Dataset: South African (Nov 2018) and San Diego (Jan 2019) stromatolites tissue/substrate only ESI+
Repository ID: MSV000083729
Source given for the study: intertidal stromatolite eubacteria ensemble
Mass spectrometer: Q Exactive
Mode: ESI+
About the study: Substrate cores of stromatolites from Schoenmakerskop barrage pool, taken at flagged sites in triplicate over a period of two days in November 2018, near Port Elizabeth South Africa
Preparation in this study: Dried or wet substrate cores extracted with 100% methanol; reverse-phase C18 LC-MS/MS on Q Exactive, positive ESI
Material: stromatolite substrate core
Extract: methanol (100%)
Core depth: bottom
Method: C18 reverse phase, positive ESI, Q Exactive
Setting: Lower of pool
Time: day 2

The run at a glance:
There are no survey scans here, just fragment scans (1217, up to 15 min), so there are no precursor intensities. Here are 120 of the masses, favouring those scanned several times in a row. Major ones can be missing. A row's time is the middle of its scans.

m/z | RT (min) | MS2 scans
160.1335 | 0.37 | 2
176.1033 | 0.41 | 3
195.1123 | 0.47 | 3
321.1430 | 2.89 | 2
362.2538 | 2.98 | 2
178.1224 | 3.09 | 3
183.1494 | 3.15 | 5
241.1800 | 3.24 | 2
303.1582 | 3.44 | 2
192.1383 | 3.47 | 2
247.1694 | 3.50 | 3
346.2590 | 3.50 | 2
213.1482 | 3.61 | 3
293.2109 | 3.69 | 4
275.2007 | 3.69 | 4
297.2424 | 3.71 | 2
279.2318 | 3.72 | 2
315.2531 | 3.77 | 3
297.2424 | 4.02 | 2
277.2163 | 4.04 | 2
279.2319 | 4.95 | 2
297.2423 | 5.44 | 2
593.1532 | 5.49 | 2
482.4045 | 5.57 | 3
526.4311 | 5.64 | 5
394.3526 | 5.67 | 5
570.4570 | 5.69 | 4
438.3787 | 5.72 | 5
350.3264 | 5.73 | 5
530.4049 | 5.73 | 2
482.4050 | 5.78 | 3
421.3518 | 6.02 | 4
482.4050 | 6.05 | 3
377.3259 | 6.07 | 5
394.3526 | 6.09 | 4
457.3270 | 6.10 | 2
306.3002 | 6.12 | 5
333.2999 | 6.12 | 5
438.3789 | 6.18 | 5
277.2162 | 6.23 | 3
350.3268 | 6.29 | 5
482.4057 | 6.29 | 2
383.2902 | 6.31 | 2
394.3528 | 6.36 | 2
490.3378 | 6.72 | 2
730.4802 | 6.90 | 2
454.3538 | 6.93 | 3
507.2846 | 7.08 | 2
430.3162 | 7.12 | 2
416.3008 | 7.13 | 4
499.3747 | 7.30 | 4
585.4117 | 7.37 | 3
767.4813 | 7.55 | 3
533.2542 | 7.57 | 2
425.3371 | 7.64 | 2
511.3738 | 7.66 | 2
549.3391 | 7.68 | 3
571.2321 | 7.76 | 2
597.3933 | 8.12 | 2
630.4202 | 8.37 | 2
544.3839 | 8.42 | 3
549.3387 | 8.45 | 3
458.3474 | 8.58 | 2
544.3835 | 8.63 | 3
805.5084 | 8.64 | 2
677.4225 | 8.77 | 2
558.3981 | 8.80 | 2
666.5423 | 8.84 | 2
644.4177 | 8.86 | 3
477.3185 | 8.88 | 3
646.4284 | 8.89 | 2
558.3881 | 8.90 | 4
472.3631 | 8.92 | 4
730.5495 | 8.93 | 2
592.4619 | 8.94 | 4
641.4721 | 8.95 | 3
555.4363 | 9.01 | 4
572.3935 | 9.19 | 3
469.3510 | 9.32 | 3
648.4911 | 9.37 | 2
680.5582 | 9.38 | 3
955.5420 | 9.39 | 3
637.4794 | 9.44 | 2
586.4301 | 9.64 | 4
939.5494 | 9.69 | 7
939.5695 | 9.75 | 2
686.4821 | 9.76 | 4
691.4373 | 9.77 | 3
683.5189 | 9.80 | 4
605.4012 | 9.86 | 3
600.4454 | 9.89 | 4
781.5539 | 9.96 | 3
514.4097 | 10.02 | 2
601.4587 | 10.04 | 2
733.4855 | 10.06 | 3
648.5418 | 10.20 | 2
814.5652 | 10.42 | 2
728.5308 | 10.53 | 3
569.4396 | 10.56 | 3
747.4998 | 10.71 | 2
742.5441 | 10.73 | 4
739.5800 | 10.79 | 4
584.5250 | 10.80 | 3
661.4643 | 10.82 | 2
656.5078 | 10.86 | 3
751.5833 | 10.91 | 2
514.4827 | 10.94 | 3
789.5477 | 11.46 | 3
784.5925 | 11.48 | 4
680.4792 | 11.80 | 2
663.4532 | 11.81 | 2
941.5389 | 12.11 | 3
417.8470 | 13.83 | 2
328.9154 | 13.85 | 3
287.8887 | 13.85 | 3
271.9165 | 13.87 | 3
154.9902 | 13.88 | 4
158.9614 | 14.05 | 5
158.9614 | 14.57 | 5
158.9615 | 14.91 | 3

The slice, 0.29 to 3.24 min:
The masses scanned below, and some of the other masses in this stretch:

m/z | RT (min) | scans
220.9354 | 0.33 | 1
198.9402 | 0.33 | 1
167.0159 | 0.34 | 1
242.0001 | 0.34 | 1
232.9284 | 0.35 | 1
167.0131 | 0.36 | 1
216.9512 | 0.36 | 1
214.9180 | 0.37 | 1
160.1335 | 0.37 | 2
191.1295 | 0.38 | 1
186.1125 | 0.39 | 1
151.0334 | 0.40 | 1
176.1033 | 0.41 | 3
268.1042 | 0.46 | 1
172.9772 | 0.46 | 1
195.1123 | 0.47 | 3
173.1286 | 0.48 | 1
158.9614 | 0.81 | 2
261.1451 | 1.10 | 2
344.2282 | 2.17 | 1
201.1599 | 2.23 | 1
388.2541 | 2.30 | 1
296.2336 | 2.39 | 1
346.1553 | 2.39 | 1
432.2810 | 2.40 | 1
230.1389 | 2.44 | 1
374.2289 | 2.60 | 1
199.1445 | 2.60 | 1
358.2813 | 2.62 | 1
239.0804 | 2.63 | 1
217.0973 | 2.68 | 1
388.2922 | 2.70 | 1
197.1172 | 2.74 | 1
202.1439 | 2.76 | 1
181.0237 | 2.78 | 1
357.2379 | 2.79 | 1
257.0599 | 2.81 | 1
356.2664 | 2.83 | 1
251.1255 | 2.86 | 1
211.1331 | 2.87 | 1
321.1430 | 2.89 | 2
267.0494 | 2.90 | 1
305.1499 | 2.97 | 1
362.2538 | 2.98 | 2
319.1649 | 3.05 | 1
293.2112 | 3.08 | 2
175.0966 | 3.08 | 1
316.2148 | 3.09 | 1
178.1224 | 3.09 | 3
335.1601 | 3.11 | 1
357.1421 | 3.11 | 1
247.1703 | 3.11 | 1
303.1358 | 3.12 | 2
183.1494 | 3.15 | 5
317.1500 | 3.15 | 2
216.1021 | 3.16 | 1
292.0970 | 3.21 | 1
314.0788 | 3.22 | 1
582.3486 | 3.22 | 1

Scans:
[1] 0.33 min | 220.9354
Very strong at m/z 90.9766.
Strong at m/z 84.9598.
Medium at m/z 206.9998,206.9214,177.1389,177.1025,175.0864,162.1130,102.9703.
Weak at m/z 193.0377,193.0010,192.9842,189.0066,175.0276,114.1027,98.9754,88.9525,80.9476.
Reads as inorganic or metal-containing ion.

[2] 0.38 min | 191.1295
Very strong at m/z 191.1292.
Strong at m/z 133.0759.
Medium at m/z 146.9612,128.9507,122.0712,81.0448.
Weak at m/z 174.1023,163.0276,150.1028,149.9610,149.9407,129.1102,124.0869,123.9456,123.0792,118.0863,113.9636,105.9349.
Best ion formula, uncertain: C10H15N4+.
Peak formulas, by exact mass: 81.0448: C4H5N2+ | 122.0712: C6H8N3+ | 124.0869: C6H10N3+ | 133.0759: C8H9N2+ | 150.1028: C8H12N3+ | 174.1023: C10H12N3+ | 191.1292: C10H15N4+ (precursor)

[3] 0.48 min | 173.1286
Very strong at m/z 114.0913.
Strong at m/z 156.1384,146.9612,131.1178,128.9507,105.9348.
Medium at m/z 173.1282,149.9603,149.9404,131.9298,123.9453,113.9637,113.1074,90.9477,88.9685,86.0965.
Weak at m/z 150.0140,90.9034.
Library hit: N-(4-acetamidobutyl)acetamide; C8H16N2O2; [M+H]+; CC(=O)NCCCCNC(C)=O.
Peak formulas, by exact mass: 86.0965: C5H12N+ | 113.1074: C6H13N2+ | 114.0913: C6H12NO+ (piece *CCCCNC(C)=O) | 131.1178: C6H15N2O+ | 173.1282: C8H17N2O2+ (precursor)

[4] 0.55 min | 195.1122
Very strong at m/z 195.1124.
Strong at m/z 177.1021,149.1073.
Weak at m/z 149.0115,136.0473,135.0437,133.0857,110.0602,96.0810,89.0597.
C10H15N2O2+; most likely C10H14N2O2 as [M+H]+. No structure assigned.
Peak formulas, by exact mass: 96.0810: C6H10N+ | 110.0602: C6H8NO+ | 135.0437: C8H7O2+ | 149.1073: C9H13N2+ | 177.1021: C10H13N2O+ | 195.1124: C10H15N2O2+ (precursor)
Structure candidates for C10H14N2O2 [M+H]+, most likely first: Cc1nc(C)c(CCC(=O)O)nc1C (in silico): 0.14 | other: 0.86

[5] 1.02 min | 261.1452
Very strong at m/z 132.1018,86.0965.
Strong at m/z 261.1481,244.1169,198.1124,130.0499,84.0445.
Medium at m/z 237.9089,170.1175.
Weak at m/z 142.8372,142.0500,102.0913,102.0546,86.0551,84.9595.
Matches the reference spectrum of gamma-Glutamylleucine. Formula C11H20N2O5, ion [M+H]+, structure CC(C)CC(NC(=O)CCC(N)C(=O)O)C(=O)O. A positional isomer or stereoisomer could give the same spectrum.
Peak formulas, by exact mass: 84.0445: C4H6NO+ | 86.0965: C5H12N+ | 102.0546: C4H8NO2+ | 130.0499: C5H8NO3+ | 132.1018: C6H14NO2+ | 142.0500: C6H8NO3+ | 170.1175: C9H16NO2+ | 198.1124: C10H16NO3+ | 244.1169: C11H18NO5+

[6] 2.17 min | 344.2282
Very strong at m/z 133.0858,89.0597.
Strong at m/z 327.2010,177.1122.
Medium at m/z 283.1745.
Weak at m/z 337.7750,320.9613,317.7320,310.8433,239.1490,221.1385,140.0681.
Best structure, with high confidence: heptaethylene glycol, OCCOCCOCCOCCOCCOCCOCCO (C14H30O8, [M+NH4]+).
Peak formulas, by exact mass: 89.0597: C4H9O2+ (piece *CCOCCO) | 133.0858: C6H13O3+ (piece *CCOCCOCCO) | 177.1122: C8H17O4+ (piece *CCOCCOCCOCCO) | 283.1745: C12H27O7+ (piece *OCCOCCOCCOCCOCCOCCO) | 327.2010: C14H31O8+
Structure candidates for C14H30O8 [M+NH4]+, most likely first: heptaethylene glycol, OCCOCCOCCOCCOCCOCCOCCO: 0.96 | other: 0.04

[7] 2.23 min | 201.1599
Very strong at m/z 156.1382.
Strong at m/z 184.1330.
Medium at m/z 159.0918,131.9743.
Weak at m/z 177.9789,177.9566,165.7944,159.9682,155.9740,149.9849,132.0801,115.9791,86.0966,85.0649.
C10H21N2O2+; most likely C10H20N2O2 as [M+H]+. No structure assigned.
Peak formulas, by exact mass: 156.1382: C9H18NO+ | 184.1330: C10H18NO2+
Structure candidates for C10H20N2O2 [M+H]+, most likely first: 3-methyl-2-(pentanoylamino)butanamide, CCCCC(=O)NC(C(N)=O)C(C)C: 0.07 | 2-(2,2-dimethylpropanoylamino)-3-methylbutanamide, CC(C)C(NC(=O)C(C)(C)C)C(N)=O: 0.07 | 3-methyl-2-(3-methylbutanoylamino)butanamide, CC(C)CC(=O)NC(C(N)=O)C(C)C: 0.04 | other: 0.82

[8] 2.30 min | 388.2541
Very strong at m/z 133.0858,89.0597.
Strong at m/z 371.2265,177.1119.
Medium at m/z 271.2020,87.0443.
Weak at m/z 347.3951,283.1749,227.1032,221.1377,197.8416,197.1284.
Best structure, with high confidence: Octaethylene glycol, OCCOCCOCCOCCOCCOCCOCCOCCO (C16H34O9, [M+NH4]+). Class: Organooxygen compounds.
Peak formulas, by exact mass: 87.0443: C4H7O2+ | 89.0597: C4H9O2+ (piece *CCOCCO) | 133.0858: C6H13O3+ (piece *CCOCCOCCO) | 177.1119: C8H17O4+ (piece *CCOCCOCCOCCO) | 371.2265: C16H35O9+
Structure candidates for C16H34O9 [M+NH4]+, most likely first: Octaethylene glycol, OCCOCCOCCOCCOCCOCCOCCOCCO: 0.90 | other: 0.10

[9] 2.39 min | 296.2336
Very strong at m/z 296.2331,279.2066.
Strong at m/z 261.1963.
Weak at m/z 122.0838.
Composition C16H30N3O2+; not identified further.
Peak formulas, by exact mass: 261.1963: C16H25N2O+ | 279.2066: C16H27N2O2+ | 296.2331: C16H30N3O2+ (precursor)

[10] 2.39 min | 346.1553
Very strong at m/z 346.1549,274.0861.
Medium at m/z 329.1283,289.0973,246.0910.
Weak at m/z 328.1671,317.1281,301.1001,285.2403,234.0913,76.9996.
C21H20N3O2+; most likely C21H19N3O2 as [M+H]+. No structure assigned.
Peak formulas, by exact mass: 246.0910: C17H12NO+ | 274.0861: C18H12NO2+ | 289.0973: C18H13N2O2+ | 329.1283: C21H17N2O2+ | 346.1549: C21H20N3O2+ (precursor)

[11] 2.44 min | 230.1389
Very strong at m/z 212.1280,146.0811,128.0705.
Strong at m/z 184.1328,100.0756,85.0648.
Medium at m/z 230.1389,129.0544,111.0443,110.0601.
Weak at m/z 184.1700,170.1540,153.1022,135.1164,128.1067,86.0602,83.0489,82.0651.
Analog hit: Alaremycin 2 | CC(=O)NC(C)C(=O)CCC(=O)O | [M+H]+ | delta +42.0470 | +C3H6. 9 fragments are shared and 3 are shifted. So [M+H]+ of C11H19NO4. The scaffold is a hypothesis.
Peak formulas, by exact mass: 82.0651: C5H8N+ | 83.0489: C5H7O+ | 85.0648: C5H9O+ | 86.0602: C4H8NO+ | 100.0756: C5H10NO+ | 110.0601: C6H8NO+ | 111.0443: C6H7O2+ | 128.0705: C6H10NO2+ | 128.1067: C7H14NO+ | 129.0544: C6H9O3+ | 146.0811: C6H12NO3+ | 184.1328: C10H18NO2+ | 212.1280: C11H18NO3+ | 230.1389: C11H20NO4+ (precursor)

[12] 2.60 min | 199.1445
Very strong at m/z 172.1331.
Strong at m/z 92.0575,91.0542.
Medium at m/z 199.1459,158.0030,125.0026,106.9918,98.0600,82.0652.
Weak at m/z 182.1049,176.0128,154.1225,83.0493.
Composition C10H19N2O2+; not identified further.
Peak formulas, by exact mass: 82.0652: C5H8N+ | 91.0542: C7H7+ | 98.0600: C5H8NO+ | 172.1331: C9H18NO2+ | 199.1459: C10H19N2O2+ (precursor)

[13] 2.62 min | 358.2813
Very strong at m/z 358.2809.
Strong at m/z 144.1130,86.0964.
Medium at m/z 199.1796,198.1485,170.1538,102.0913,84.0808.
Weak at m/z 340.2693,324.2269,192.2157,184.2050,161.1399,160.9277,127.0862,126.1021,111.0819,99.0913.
C17H36N5O3+; most likely C17H35N5O3 as [M+H]+. No structure assigned. Class: Carboxylic acids and derivatives.
Peak formulas, by exact mass: 84.0808: C5H10N+ | 86.0964: C5H12N+ | 99.0913: C5H11N2+ | 102.0913: C5H12NO+ | 126.1021: C6H12N3+ | 127.0862: C6H11N2O+ | 144.1130: C6H14N3O+ | 161.1399: C6H17N4O+ | 170.1538: C10H20NO+ | 198.1485: C11H20NO2+ | 199.1796: C11H23N2O+ | 340.2693: C17H34N5O2+ | 358.2809: C17H36N5O3+ (precursor)
Structure candidates for C17H35N5O3 [M+H]+, most likely first: CC(C)CC(=O)NC(CC(C)C)C(=O)NC(CO)CCCNC(=N)N (in silico): 0.13 | CCC(C)C(NC(=O)CC(C)C)C(=O)NC(CO)CCCNC(=N)N (in silico): 0.03 | other: 0.84

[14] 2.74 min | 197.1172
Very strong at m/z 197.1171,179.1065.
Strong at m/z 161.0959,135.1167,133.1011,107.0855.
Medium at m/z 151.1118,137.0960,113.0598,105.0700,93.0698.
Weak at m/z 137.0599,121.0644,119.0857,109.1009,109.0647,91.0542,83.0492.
C11H16O3, seen as [M+H]+. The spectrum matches Loliolide, CC1(C)CC(O)CC2(C)OC(=O)C=C12 (MSI level 2).
Peak formulas, by exact mass: 83.0492: C5H7O+ | 91.0542: C7H7+ | 93.0698: C7H9+ | 105.0700: C8H9+ | 107.0855: C8H11+ | 109.0647: C7H9O+ | 109.1009: C8H13+ | 113.0598: C6H9O2+ | 119.0857: C9H11+ | 121.0644: C8H9O+ | 133.1011: C10H13+ | 135.1167: C10H15+ | 137.0599: C8H9O2+ | 137.0960: C9H13O+ | 151.1118: C10H15O+ | 161.0959: C11H13O+ | 179.1065: C11H15O2+ | 197.1171: C11H17O3+ (precursor)

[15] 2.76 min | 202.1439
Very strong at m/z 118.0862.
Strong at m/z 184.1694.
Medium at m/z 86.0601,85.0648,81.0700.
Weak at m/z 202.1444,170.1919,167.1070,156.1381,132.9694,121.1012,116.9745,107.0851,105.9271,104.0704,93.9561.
C10H20NO3+; most likely C10H19NO3 as [M+H]+. No structure assigned.
Peak formulas, by exact mass: 81.0700: C6H9+ | 85.0648: C5H9O+ | 86.0601: C4H8NO+ | 118.0862: C5H12NO2+ | 202.1444: C10H20NO3+ (precursor)

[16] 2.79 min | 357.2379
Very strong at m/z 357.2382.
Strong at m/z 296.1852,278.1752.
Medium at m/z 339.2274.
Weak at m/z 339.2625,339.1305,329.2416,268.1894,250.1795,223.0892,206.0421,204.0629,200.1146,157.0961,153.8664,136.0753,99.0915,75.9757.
Composition C18H33N2O5+; not identified further.
Peak formulas, by exact mass: 99.0915: C5H11N2+ | 136.0753: C8H10NO+ | 250.1795: C15H24NO2+ | 278.1752: C16H24NO3+ | 296.1852: C16H26NO4+ | 339.2274: C18H31N2O4+ | 357.2382: C18H33N2O5+ (precursor)

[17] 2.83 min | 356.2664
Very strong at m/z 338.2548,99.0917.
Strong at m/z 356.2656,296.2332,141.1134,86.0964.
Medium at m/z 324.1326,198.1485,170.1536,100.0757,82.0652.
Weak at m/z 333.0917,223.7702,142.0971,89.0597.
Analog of leupeptin (CC(=O)NC(CC(C)C)C(=O)NC(CC(C)C)C(=O)NC(C=O)CCCN=C(N)N); mass difference -71.0371, -C3H5NO. 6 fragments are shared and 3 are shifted. So [M+H]+ of C17H33N5O3. The formula is firmer than the structure.
Peak formulas, by exact mass: 82.0652: C5H8N+ | 86.0964: C5H12N+ | 99.0917: C5H11N2+ | 100.0757: C5H10NO+ | 141.1134: C6H13N4+ | 142.0971: C6H12N3O+ | 198.1485: C11H20NO2+ | 296.2332: C16H30N3O2+ | 338.2548: C17H32N5O2+ | 356.2656: C17H34N5O3+ (precursor)

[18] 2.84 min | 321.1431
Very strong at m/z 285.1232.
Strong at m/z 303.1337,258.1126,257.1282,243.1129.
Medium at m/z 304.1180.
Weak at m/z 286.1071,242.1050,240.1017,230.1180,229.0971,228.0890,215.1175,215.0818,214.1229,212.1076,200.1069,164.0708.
C16H21N2O5+; most likely C16H20N2O5 as [M+H]+. No structure assigned.
Peak formulas, by exact mass: 243.1129: C14H15N2O2+ | 257.1282: C15H17N2O2+ | 258.1126: C15H16NO3+ | 285.1232: C16H17N2O3+ | 303.1337: C16H19N2O4+ | 304.1180: C16H18NO5+

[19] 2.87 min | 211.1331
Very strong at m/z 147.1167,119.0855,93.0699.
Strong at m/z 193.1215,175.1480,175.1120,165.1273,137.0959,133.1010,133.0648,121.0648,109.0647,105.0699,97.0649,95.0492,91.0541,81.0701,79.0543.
C12H19O3+; most likely C12H18O3 as [M+H]+. No structure assigned.
Peak formulas, by exact mass: 79.0543: C6H7+ | 81.0701: C6H9+ | 91.0541: C7H7+ | 93.0699: C7H9+ | 95.0492: C6H7O+ | 97.0649: C6H9O+ | 105.0699: C8H9+ | 109.0647: C7H9O+ | 119.0855: C9H11+ | 121.0648: C8H9O+ | 133.0648: C9H9O+ | 133.1010: C10H13+ | 137.0959: C9H13O+ | 147.1167: C11H15+ | 165.1273: C11H17O+ | 175.1120: C12H15O+ | 193.1215: C12H17O2+

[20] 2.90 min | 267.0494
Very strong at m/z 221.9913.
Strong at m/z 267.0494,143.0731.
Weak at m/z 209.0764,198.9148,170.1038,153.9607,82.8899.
C12H16BrN2+; most likely C12H15BrN2 as [M+H]+. No structure assigned. Class: Indoles and derivatives.
Peak formulas, by exact mass: 143.0731: C10H9N+• | 221.9913: C10H9BrN+ | 267.0494: C12H16BrN2+ (precursor)
Structure candidates for C12H15BrN2 [M+H]+, most likely first: 5-Bromo-DMT, CN(C)CCc1c[nH]c2ccc(Br)cc12: 0.25 | 2-(6-bromo-1H-indol-3-yl)-N,N-dimethylethanamine, CN(C)CCc1c[nH]c2cc(Br)ccc12: 0.07 | other: 0.68

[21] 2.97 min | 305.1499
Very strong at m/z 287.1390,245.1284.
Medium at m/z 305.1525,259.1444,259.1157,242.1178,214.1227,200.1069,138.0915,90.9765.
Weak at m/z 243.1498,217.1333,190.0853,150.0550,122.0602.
C16H21N2O4+; most likely C16H20N2O4 as [M+H]+. No structure assigned.
Peak formulas, by exact mass: 138.0915: C8H12NO+ | 200.1069: C13H14NO+ | 214.1227: C14H16NO+ | 242.1178: C15H16NO2+ | 245.1284: C14H17N2O2+ | 259.1444: C15H19N2O2+ | 287.1390: C16H19N2O3+ | 305.1525: C16H21N2O4+ (precursor)
Structure candidates for C16H20N2O4 [M+H]+, most likely first: CCC1=C(C=C2NC(=O)C(CCC(=O)O)=C2C)NC(=O)C1C: 0.15 | CCC1C(=O)NC(C=C2NC(=O)C(CCC(=O)O)=C2C)=C1C: 0.14 | other: 0.71

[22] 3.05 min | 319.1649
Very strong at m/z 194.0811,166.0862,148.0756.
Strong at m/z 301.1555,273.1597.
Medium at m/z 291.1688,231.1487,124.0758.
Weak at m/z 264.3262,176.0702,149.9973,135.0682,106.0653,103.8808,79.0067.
C17H23N2O4+; most likely C17H22N2O4 as [M+H]+. No structure assigned.
Peak formulas, by exact mass: 124.0758: C7H10NO+ | 148.0756: C9H10NO+ | 166.0862: C9H12NO2+ | 194.0811: C10H12NO3+ | 231.1487: C14H19N2O+ | 273.1597: C16H21N2O2+ | 301.1555: C17H21N2O3+

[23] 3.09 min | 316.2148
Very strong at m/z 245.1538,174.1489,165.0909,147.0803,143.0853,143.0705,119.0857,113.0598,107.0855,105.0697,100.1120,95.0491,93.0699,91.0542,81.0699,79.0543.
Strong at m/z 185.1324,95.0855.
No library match. Formula: undetermined. Fragments with one fitting formula: 113.0598 C6H9O2+, 107.0855 C8H11+, 105.0697 C8H9+, 100.1120 C6H14N+, 95.0855 C7H11+, 95.0491 C6H7O+, 93.0699 C7H9+, 91.0542 C7H7+, 81.0699 C6H9+, 79.0543 C6H7+.

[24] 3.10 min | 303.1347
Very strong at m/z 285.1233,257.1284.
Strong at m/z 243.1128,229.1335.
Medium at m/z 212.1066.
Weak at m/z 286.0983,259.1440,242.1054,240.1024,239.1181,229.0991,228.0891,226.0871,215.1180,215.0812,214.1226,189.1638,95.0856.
Composition C16H19N2O4+; not identified further.
Peak formulas, by exact mass: 212.1066: C14H14NO+ | 229.1335: C14H17N2O+ | 243.1128: C14H15N2O2+ | 257.1284: C15H17N2O2+ | 285.1233: C16H17N2O3+

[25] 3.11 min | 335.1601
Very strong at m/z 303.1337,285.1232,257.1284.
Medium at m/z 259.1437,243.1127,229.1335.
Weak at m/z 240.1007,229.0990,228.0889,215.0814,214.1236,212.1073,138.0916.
C17H23N2O5+; most likely C17H22N2O5 as [M+H]+. No structure assigned.
Peak formulas, by exact mass: 229.1335: C14H17N2O+ | 243.1127: C14H15N2O2+ | 257.1284: C15H17N2O2+ | 259.1437: C15H19N2O2+ | 285.1232: C16H17N2O3+ | 303.1337: C16H19N2O4+

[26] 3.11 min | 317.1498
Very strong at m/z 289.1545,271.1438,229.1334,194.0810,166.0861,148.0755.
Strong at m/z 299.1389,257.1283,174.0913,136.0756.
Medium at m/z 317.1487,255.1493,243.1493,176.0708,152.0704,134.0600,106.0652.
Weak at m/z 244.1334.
Composition C17H21N2O4+; not identified further.
Peak formulas, by exact mass: 106.0652: C7H8N+ | 134.0600: C8H8NO+ | 136.0756: C8H10NO+ | 148.0755: C9H10NO+ | 152.0704: C8H10NO2+ | 166.0861: C9H12NO2+ | 174.0913: C11H12NO+ | 176.0708: C10H10NO2+ | 194.0810: C10H12NO3+ | 229.1334: C14H17N2O+ | 243.1493: C15H19N2O+ | 255.1493: C16H19N2O+ | 257.1283: C15H17N2O2+ | 271.1438: C16H19N2O2+ | 289.1545: C16H21N2O3+ | 299.1389: C17H19N2O3+ | 317.1487: C17H21N2O4+ (precursor)

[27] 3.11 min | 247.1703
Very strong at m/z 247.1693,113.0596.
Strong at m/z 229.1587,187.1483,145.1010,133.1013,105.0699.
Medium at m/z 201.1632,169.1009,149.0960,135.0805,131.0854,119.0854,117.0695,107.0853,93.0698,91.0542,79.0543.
Composition C16H23O2+; not identified further.
Peak formulas, by exact mass: 79.0543: C6H7+ | 91.0542: C7H7+ | 93.0698: C7H9+ | 105.0699: C8H9+ | 107.0853: C8H11+ | 113.0596: C6H9O2+ | 117.0695: C9H9+ | 119.0854: C9H11+ | 131.0854: C10H11+ | 133.1013: C10H13+ | 135.0805: C9H11O+ | 145.1010: C11H13+ | 149.0960: C10H13O+ | 169.1009: C13H13+ | 187.1483: C14H19+ | 201.1632: C15H21+ | 229.1587: C16H21O+ | 247.1693: C16H23O2+ (precursor)

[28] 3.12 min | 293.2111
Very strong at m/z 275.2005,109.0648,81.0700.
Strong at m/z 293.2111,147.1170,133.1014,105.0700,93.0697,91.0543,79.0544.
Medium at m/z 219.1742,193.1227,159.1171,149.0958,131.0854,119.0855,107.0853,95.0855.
C18H29O3+; most likely C18H28O3 as [M+H]+. No structure assigned.
Peak formulas, by exact mass: 79.0544: C6H7+ | 81.0700: C6H9+ | 91.0543: C7H7+ | 93.0697: C7H9+ | 95.0855: C7H11+ | 105.0700: C8H9+ | 107.0853: C8H11+ | 109.0648: C7H9O+ | 119.0855: C9H11+ | 131.0854: C10H11+ | 133.1014: C10H13+ | 147.1170: C11H15+ | 149.0958: C10H13O+ | 159.1171: C12H15+ | 193.1227: C12H17O2+ | 219.1742: C15H23O+ | 275.2005: C18H27O2+ | 293.2111: C18H29O3+ (precursor)
Structure candidates for C18H28O3 [M+H]+, most likely first: FA 18:4+1O, CCC=CCC1C(=O)C=CC1CCCCCCCC(=O)O: 0.13 | other: 0.87

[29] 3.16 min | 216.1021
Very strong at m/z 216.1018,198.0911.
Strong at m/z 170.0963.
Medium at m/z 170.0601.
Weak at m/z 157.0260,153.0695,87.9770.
C13H14NO2+; most likely C13H13NO2 as [M+H]+. No structure assigned.
Peak formulas, by exact mass: 170.0601: C11H8NO+ | 170.0963: C12H12N+ | 198.0911: C13H12NO+ | 216.1018: C13H14NO2+ (precursor)

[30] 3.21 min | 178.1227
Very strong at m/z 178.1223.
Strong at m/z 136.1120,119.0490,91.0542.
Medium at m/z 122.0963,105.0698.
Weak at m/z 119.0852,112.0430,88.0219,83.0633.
Composition C11H16NO+; not identified further.
Peak formulas, by exact mass: 91.0542: C7H7+ | 105.0698: C8H9+ | 119.0490: C8H7O+ | 119.0852: C9H11+ | 122.0963: C8H12N+ | 136.1120: C9H14N+ | 178.1223: C11H16NO+ (precursor)
Structure candidates for C11H15NO [M+H]+, most likely first: CC(=O)NC(C)Cc1ccccc1: 0.13 | other: 0.87

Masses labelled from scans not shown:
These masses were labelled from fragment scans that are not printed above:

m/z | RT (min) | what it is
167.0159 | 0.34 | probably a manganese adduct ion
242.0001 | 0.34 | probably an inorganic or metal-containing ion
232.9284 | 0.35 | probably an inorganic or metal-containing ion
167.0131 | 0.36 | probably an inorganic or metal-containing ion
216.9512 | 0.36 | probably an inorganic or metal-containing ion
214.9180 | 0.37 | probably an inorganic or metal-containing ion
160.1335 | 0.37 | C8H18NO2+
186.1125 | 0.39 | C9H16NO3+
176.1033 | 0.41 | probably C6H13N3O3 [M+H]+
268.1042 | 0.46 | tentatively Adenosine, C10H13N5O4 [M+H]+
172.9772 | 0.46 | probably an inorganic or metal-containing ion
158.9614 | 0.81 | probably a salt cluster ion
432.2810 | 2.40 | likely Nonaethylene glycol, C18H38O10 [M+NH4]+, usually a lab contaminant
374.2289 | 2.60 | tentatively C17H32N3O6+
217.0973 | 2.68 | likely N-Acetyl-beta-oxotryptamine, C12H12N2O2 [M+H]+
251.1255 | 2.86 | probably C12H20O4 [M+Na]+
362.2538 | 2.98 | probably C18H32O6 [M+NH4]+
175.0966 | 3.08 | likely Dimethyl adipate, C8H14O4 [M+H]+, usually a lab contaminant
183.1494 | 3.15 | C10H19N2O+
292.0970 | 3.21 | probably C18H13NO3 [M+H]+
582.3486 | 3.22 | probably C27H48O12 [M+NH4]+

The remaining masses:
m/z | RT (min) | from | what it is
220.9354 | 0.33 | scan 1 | probably an inorganic or metal-containing ion
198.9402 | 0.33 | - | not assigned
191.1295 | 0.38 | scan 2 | tentatively C10H15N4+
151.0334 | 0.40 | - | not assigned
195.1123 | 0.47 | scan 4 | probably C10H14N2O2 [M+H]+
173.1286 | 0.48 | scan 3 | putatively N-(4-acetamidobutyl)acetamide, C8H16N2O2 [M+H]+
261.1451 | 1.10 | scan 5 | putatively gamma-Glutamylleucine or an isomer, C11H20N2O5 [M+H]+
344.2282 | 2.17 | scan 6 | heptaethylene glycol, C14H30O8 [M+NH4]+, usually a lab contaminant
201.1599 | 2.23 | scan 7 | probably C10H20N2O2 [M+H]+
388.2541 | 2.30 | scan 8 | Octaethylene glycol, C16H34O9 [M+NH4]+, usually a lab contaminant
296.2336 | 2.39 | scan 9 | C16H30N3O2+
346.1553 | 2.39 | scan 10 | probably C21H19N3O2 [M+H]+
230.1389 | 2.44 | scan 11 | probably C11H19NO4 [M+H]+
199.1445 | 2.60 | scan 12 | C10H19N2O2+
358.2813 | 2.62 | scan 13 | probably C17H35N5O3 [M+H]+
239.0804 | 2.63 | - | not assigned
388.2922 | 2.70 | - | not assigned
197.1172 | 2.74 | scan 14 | putatively Loliolide, C11H16O3 [M+H]+
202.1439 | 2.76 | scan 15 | probably C10H19NO3 [M+H]+
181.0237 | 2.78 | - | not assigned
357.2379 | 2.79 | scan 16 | C18H33N2O5+
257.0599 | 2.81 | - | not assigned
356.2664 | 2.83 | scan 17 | probably C17H33N5O3 [M+H]+
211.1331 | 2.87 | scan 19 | probably C12H18O3 [M+H]+
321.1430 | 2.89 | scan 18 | probably C16H20N2O5 [M+H]+
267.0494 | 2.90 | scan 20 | probably C12H15BrN2 [M+H]+
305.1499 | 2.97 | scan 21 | probably C16H20N2O4 [M+H]+
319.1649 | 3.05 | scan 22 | probably C17H22N2O4 [M+H]+
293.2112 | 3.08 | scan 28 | probably C18H28O3 [M+H]+
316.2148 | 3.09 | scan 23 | not assigned
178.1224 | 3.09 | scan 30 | C11H16NO+
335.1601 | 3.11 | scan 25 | probably C17H22N2O5 [M+H]+
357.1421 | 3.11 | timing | probably [M+Na]+ of the molecule that gives 335.1601 (C17H22N2O5)
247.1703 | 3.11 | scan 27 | C16H23O2+
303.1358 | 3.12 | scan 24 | C16H19N2O4+
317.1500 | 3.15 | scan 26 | C17H21N2O4+
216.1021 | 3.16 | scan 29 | probably C13H13NO2 [M+H]+
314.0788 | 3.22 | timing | probably [M+Na]+ of the molecule that gives 292.0970 (C18H13NO3)

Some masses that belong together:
- At 3.11 min, 2 masses probably come from one molecule, C17H22N2O5: 335.1601 [M+H]+ and 357.1421 [M+Na]+.
- At 3.21 min, 2 masses probably come from one molecule, C18H13NO3: 292.0970 [M+H]+ and 314.0788 [M+Na]+.